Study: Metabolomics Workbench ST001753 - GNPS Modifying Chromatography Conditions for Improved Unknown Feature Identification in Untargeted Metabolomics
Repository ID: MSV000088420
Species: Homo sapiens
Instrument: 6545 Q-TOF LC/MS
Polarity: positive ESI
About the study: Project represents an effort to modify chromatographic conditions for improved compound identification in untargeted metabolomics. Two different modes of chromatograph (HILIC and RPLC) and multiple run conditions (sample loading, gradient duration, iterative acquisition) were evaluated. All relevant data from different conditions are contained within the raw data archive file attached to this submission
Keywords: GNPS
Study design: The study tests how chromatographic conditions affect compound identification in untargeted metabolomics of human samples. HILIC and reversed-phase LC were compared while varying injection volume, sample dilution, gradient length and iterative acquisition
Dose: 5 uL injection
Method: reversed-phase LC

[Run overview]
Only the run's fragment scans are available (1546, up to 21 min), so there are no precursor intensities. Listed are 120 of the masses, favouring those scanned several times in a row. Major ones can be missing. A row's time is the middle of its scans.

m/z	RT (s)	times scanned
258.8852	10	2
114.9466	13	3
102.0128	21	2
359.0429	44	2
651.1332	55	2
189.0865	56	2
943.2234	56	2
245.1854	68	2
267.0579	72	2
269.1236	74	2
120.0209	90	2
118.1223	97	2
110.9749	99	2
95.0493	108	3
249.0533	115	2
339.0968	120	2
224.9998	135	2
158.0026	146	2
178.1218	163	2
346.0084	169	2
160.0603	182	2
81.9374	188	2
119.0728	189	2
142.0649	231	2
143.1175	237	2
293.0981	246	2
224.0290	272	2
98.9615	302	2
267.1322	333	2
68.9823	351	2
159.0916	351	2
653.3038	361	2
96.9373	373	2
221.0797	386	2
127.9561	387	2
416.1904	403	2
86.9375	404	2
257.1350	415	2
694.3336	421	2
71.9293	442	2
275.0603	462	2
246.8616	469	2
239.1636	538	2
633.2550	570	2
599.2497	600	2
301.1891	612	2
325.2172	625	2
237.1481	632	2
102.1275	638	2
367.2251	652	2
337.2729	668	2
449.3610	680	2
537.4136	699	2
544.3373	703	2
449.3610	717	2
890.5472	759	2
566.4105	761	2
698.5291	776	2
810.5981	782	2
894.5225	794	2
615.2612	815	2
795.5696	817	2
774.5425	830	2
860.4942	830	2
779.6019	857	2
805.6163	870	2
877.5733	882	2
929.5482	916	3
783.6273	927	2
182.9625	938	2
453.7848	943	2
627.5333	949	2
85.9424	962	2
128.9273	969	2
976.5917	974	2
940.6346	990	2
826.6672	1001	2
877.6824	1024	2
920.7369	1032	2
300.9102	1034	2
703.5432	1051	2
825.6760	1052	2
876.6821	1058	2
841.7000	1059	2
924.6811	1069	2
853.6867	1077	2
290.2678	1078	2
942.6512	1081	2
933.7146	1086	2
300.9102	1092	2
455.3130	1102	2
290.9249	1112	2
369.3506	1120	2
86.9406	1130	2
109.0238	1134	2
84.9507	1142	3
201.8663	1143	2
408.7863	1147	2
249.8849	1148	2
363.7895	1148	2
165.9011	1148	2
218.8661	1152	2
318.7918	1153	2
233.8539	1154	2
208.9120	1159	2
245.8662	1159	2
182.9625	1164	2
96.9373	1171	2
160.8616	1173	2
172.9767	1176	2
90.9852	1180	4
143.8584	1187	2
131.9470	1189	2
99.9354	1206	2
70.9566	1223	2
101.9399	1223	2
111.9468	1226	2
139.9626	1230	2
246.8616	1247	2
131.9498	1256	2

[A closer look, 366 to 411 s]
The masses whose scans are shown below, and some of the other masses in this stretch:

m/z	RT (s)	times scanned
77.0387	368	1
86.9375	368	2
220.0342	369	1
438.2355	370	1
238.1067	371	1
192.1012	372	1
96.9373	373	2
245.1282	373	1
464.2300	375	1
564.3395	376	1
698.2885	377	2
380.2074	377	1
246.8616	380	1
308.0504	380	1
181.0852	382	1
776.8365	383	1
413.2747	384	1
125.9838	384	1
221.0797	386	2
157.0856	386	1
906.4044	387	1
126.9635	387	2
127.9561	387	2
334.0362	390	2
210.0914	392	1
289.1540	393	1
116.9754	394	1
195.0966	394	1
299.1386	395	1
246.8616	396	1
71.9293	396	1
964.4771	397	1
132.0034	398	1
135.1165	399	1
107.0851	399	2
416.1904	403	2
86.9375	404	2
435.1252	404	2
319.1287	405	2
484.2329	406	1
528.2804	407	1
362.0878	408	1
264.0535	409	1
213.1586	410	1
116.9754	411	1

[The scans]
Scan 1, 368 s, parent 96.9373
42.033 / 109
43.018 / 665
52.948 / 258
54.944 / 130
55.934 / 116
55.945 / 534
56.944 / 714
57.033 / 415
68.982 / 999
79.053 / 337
Precursor loses CO2 to 52.948. Formula: undetermined. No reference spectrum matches.

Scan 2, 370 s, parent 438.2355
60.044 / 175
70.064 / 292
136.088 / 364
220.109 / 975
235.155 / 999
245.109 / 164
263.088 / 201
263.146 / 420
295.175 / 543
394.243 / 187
Precursor loses CO2 to 394.243, C8H13NO5 to 235.155. Fragments with one fitting formula: 70.064 C4H8N+, 60.044 C2H6NO+. Formula: undetermined. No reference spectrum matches.

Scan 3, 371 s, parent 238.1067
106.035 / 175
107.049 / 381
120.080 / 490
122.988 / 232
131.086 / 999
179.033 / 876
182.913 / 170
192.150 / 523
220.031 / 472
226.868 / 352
Best ion formula, uncertain: C12H16NO4+. (p = 0.64).
Peaks: 107.049: C7H7O+; 120.080: C8H10N+; 131.086: C10H11+; 179.033: C9H7O4+

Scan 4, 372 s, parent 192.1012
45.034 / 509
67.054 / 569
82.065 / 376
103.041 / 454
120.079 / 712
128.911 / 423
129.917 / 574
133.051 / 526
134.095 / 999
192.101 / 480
Best ion formula, uncertain: C11H14NO2+. (p = 0.73).
Peaks: 45.034: C2H5O+; 67.054: C5H7+; 82.065: C5H8N+; 103.041: C7H5N+•; 120.079: C8H10N+; 133.051: C8H7NO+•; 134.095: C9H12N+; 192.101: C11H14NO2+ precursor

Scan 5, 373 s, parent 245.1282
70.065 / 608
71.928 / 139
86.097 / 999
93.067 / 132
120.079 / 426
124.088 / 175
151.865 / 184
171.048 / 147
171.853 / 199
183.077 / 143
Tentatively cyclo(L-Phe-D-Pro), O=C1NC(Cc2ccccc2)C(=O)N2CCCC12 or a related isomer (C14H16N2O2, [M+H]+). (p = 0.59). Likely class: Carboxylic acids and derivatives.
Peaks: 70.065: C4H8N+; 86.097: C5H12N+; 120.079: C8H10N+

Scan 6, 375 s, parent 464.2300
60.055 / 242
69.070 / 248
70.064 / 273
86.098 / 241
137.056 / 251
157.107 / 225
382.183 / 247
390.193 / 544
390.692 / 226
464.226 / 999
Fragments with one fitting formula: 70.064 C4H8N+, 69.070 C5H9+. Formula: undetermined. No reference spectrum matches.

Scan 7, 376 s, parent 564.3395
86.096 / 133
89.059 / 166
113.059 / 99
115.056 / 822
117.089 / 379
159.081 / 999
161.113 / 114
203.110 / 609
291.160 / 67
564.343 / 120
Fragments with one fitting formula: 89.059 C4H9O2+, 86.096 C5H12N+. Formula: undetermined. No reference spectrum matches.

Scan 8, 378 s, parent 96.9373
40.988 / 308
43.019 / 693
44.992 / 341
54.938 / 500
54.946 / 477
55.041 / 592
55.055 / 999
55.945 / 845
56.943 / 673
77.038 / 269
Formula: undetermined. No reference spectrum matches.

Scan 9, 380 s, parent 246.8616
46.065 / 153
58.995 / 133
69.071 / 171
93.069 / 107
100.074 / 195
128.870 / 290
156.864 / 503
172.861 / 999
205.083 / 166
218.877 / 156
Likely inorganic or metal-containing ion. (p = 0.80)

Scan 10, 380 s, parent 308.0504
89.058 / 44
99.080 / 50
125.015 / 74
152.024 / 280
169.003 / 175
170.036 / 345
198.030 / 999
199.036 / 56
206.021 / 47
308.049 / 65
Neutral formula C15H14ClNO2S ([M+H]+); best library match Clopidogrel carboxylic acid, SMILES c12sccc1CN(C(C(=O)O)c1ccccc1Cl)CC2. Isomers are not excluded.
Peaks: 125.015: C7H6Cl+ chlorobenzyl; 152.024: C8H7ClN+; 169.003: C8H6ClO2+ (*C(C(=O)O)c1ccccc1Cl); 170.036: C8H9ClNO+; 198.030: C9H9ClNO2+; 308.049: C15H15ClNO2S+ precursor

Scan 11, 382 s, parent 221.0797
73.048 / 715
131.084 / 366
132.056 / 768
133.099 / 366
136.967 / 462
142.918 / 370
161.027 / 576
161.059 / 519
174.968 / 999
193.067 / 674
Formula: undetermined. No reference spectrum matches.

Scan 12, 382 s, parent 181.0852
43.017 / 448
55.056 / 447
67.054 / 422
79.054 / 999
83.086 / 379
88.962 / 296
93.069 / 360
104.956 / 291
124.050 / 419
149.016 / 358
Best ion formula, uncertain: C10H13O3+. (p = 0.88).
Peaks: 43.017: C2H3O+; 67.054: C5H7+; 79.054: C6H7+; 83.086: C6H11+; 93.069: C7H9+; 124.050: C7H8O2+•

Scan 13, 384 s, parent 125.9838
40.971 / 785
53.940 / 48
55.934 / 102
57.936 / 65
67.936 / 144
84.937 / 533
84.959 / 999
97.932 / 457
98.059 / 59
Likely inorganic or metal-containing ion. (p = 0.80)

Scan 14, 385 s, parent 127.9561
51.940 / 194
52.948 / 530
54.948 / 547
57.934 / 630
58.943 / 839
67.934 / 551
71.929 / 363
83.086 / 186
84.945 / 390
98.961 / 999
Likely inorganic or metal-containing ion. (p = 0.80)

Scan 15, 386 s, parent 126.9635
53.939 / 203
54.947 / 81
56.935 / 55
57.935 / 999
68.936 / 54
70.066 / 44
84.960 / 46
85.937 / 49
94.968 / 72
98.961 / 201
Likely inorganic or metal-containing ion. (p = 0.80)

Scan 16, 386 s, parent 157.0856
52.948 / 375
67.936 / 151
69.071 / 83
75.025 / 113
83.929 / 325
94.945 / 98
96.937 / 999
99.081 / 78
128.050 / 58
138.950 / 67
Fragments with one fitting formula: 69.071 C5H9+. Formula: undetermined. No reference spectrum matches.

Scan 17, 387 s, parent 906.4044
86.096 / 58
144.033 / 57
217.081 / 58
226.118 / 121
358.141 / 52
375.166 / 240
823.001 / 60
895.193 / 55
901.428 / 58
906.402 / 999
Best ion formula, uncertain: C37H64N9O13S2+. (p = 0.58).
Ranked candidates for C37H63N9O13S2 [M+H]+: CSCCC(NC(=O)C(CCC(N)=O)NC(=O)C1CCCN1C(=O)C(CCSC)NC(=O)C(CC(=O)O)NC(=O)C(NC(=O)C(CC(C)C)NC(=O)C(C)N)C(C)O)C(=O)O, p=0.38; something else, p=0.62
Peaks: 86.096: C5H12N+; 906.402: C37H64N9O13S2+ precursor

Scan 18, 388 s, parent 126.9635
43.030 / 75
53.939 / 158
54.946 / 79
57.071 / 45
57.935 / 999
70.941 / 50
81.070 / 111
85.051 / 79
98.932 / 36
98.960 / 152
Likely inorganic or metal-containing ion. (p = 0.80)

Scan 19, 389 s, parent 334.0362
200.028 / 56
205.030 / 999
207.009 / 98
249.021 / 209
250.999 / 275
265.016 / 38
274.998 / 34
Probably not a sample metabolite as such: iron adduct ion, FeC14H16NO5+. (p = 0.60)

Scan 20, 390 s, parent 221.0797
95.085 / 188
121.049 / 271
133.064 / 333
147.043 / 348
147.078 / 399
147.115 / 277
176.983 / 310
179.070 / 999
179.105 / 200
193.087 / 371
Best ion formula, uncertain: C12H13O4+. (p = 0.60).
Peaks: 121.049: C4H9O4+; 133.064: C9H9O+; 147.043: C9H7O2+; 179.070: C10H11O3+

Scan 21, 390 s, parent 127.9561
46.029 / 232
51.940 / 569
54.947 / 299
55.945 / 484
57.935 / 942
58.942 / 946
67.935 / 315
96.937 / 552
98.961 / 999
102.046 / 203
Likely inorganic or metal-containing ion. (p = 0.80)

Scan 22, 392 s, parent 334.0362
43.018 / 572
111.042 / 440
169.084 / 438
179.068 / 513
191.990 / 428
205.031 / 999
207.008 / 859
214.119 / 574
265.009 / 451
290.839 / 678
Fragments with one fitting formula: 43.018 C2H3O+. Formula: undetermined. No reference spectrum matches.

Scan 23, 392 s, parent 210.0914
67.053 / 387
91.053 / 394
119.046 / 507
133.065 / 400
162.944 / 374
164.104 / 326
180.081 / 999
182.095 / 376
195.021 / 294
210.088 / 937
Precursor loses CO to 182.095. Formula: undetermined. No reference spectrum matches.

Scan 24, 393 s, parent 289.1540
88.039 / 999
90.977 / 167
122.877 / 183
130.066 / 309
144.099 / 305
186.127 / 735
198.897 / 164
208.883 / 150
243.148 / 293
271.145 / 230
Best ion formula, uncertain: C16H21N2O3+.

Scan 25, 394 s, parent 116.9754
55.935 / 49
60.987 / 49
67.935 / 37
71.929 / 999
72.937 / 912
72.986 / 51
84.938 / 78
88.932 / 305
Likely inorganic or metal-containing ion. (p = 0.80)

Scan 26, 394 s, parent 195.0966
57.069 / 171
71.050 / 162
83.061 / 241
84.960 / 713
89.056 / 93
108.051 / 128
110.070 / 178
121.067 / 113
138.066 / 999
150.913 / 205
Fragments with one fitting formula: 83.061 C4H7N2+, 57.069 C4H9+. Formula: undetermined. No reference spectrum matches.

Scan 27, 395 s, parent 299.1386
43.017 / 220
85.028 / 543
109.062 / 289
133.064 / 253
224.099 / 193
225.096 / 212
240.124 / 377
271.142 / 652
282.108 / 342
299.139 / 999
Best ion formula, uncertain: C17H19N2O3+.

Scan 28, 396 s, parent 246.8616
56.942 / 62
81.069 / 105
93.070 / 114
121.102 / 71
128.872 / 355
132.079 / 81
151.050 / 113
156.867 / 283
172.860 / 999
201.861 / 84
Likely inorganic or metal-containing ion. (p = 0.80)

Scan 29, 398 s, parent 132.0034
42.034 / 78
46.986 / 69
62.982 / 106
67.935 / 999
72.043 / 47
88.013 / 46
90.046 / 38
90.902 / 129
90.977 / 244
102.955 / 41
Likely inorganic or metal-containing ion. (p = 0.80)

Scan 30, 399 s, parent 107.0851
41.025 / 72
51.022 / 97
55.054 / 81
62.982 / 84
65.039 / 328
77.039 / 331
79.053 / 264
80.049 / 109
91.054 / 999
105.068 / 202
Composition C8H11+; not identified further. (p = 1.00).
Peaks: 51.022: C4H3+; 55.054: C4H7+; 65.039: C5H5+; 77.039: C6H5+; 79.053: C6H7+; 91.054: C7H7+

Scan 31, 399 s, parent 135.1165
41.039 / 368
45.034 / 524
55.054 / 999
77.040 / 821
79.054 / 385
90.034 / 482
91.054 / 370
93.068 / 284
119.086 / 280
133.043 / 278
Composition C10H15+; not identified further.

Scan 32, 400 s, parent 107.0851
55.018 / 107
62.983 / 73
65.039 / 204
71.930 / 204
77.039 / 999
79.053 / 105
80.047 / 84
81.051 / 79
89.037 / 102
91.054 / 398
Best ion formula, uncertain: C8H11+. Possibly formed in the source. (p = 0.70).
Peaks: 65.039: C5H5+; 77.039: C6H5+; 91.054: C7H7+

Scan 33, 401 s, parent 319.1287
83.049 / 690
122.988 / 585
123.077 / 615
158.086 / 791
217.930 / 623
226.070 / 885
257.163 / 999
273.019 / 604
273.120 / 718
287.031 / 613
Best ion formula, uncertain: C16H19N2O5+. This scan alone may not settle the call. Much of the strong signal is not assigned to this ion.

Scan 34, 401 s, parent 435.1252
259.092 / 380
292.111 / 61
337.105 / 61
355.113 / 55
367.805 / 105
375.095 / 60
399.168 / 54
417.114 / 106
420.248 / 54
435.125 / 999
Best ion formula, uncertain: C19H24NaO10+. This ion alone may not settle the call.

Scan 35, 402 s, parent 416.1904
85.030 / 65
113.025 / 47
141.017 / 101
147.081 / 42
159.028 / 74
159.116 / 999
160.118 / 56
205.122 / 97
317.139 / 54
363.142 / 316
Likely formula C19H26O9 ([M+NH4]+, ion C19H30NO9+). (p = 0.95).
Peaks: 141.017: C6H5O4+; 147.081: C10H11O+; 159.028: C6H7O5+; 159.116: C12H15+; 205.122: C13H17O2+; 317.139: C18H21O5+; 363.142: C19H23O7+

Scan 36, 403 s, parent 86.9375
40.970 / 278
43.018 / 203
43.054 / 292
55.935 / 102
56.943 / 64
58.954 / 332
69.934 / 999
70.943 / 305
Formula: undetermined. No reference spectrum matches.

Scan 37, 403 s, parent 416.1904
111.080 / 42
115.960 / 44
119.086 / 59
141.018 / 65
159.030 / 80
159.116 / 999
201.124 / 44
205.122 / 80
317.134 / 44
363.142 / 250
Likely formula C19H26O9 ([M+NH4]+, ion C19H30NO9+). (p = 0.94).
Peaks: 111.080: C7H11O+; 141.018: C6H5O4+; 159.116: C12H15+; 205.122: C13H17O2+; 317.134: C18H21O5+; 363.142: C19H23O7+

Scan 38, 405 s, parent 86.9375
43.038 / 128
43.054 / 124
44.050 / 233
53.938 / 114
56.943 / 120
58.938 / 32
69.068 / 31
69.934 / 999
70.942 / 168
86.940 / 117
Formula: undetermined. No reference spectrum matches.

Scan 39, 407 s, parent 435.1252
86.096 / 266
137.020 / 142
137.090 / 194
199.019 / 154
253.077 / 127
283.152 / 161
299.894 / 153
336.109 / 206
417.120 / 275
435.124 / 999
Fragments with one fitting formula: 86.096 C5H12N+. Formula: undetermined. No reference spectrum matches.

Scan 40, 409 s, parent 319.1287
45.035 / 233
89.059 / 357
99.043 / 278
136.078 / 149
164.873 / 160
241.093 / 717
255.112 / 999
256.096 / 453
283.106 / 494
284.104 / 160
Likely formula C16H18N2O5 ([M+H]+, ion C16H19N2O5+). (p = 0.82).
Peaks: 89.059: C4H9O2+; 99.043: C5H7O2+; 241.093: C11H15NO5+•; 255.112: C15H15N2O2+; 256.096: C15H14NO3+; 283.106: C16H15N2O3+

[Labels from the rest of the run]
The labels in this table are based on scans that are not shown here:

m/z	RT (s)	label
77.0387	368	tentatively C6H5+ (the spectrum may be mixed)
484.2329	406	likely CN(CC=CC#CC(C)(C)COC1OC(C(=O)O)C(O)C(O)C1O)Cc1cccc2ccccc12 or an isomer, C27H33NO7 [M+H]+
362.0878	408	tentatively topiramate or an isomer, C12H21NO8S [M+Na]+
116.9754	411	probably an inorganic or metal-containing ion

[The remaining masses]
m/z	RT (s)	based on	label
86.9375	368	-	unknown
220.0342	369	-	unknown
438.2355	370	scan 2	unknown
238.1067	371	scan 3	tentatively C12H16NO4+
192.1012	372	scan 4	tentatively C11H14NO2+
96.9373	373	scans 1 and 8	unknown
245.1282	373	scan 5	tentatively cyclo(L-Phe-D-Pro) or an isomer, C14H16N2O2 [M+H]+
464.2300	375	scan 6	unknown
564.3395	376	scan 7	unknown
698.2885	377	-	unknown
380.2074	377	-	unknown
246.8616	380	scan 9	probably an inorganic or metal-containing ion
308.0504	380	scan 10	putatively Clopidogrel carboxylic acid, C15H14ClNO2S [M+H]+
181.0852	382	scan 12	tentatively C10H13O3+
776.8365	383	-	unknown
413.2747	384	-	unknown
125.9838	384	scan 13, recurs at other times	probably an inorganic or metal-containing ion (perhaps background, or a peak's tail)
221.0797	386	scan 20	tentatively C12H13O4+
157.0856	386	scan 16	unknown
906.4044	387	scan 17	tentatively C37H64N9O13S2+
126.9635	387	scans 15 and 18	probably an inorganic or metal-containing ion
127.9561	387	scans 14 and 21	probably an inorganic or metal-containing ion
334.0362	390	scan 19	probably an iron adduct ion
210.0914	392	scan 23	unknown
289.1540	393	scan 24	tentatively C16H21N2O3+
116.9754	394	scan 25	probably an inorganic or metal-containing ion
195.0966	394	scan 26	unknown
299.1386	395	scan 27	tentatively C17H19N2O3+
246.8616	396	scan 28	probably an inorganic or metal-containing ion
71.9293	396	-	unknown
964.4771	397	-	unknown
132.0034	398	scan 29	probably an inorganic or metal-containing ion
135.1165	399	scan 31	probably C10H15+
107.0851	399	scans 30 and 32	C8H11+
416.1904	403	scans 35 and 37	probably C19H26O9 [M+NH4]+
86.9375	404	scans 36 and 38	unknown
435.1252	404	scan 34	tentatively C19H24NaO10+
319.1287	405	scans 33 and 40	probably C16H18N2O5 [M+H]+
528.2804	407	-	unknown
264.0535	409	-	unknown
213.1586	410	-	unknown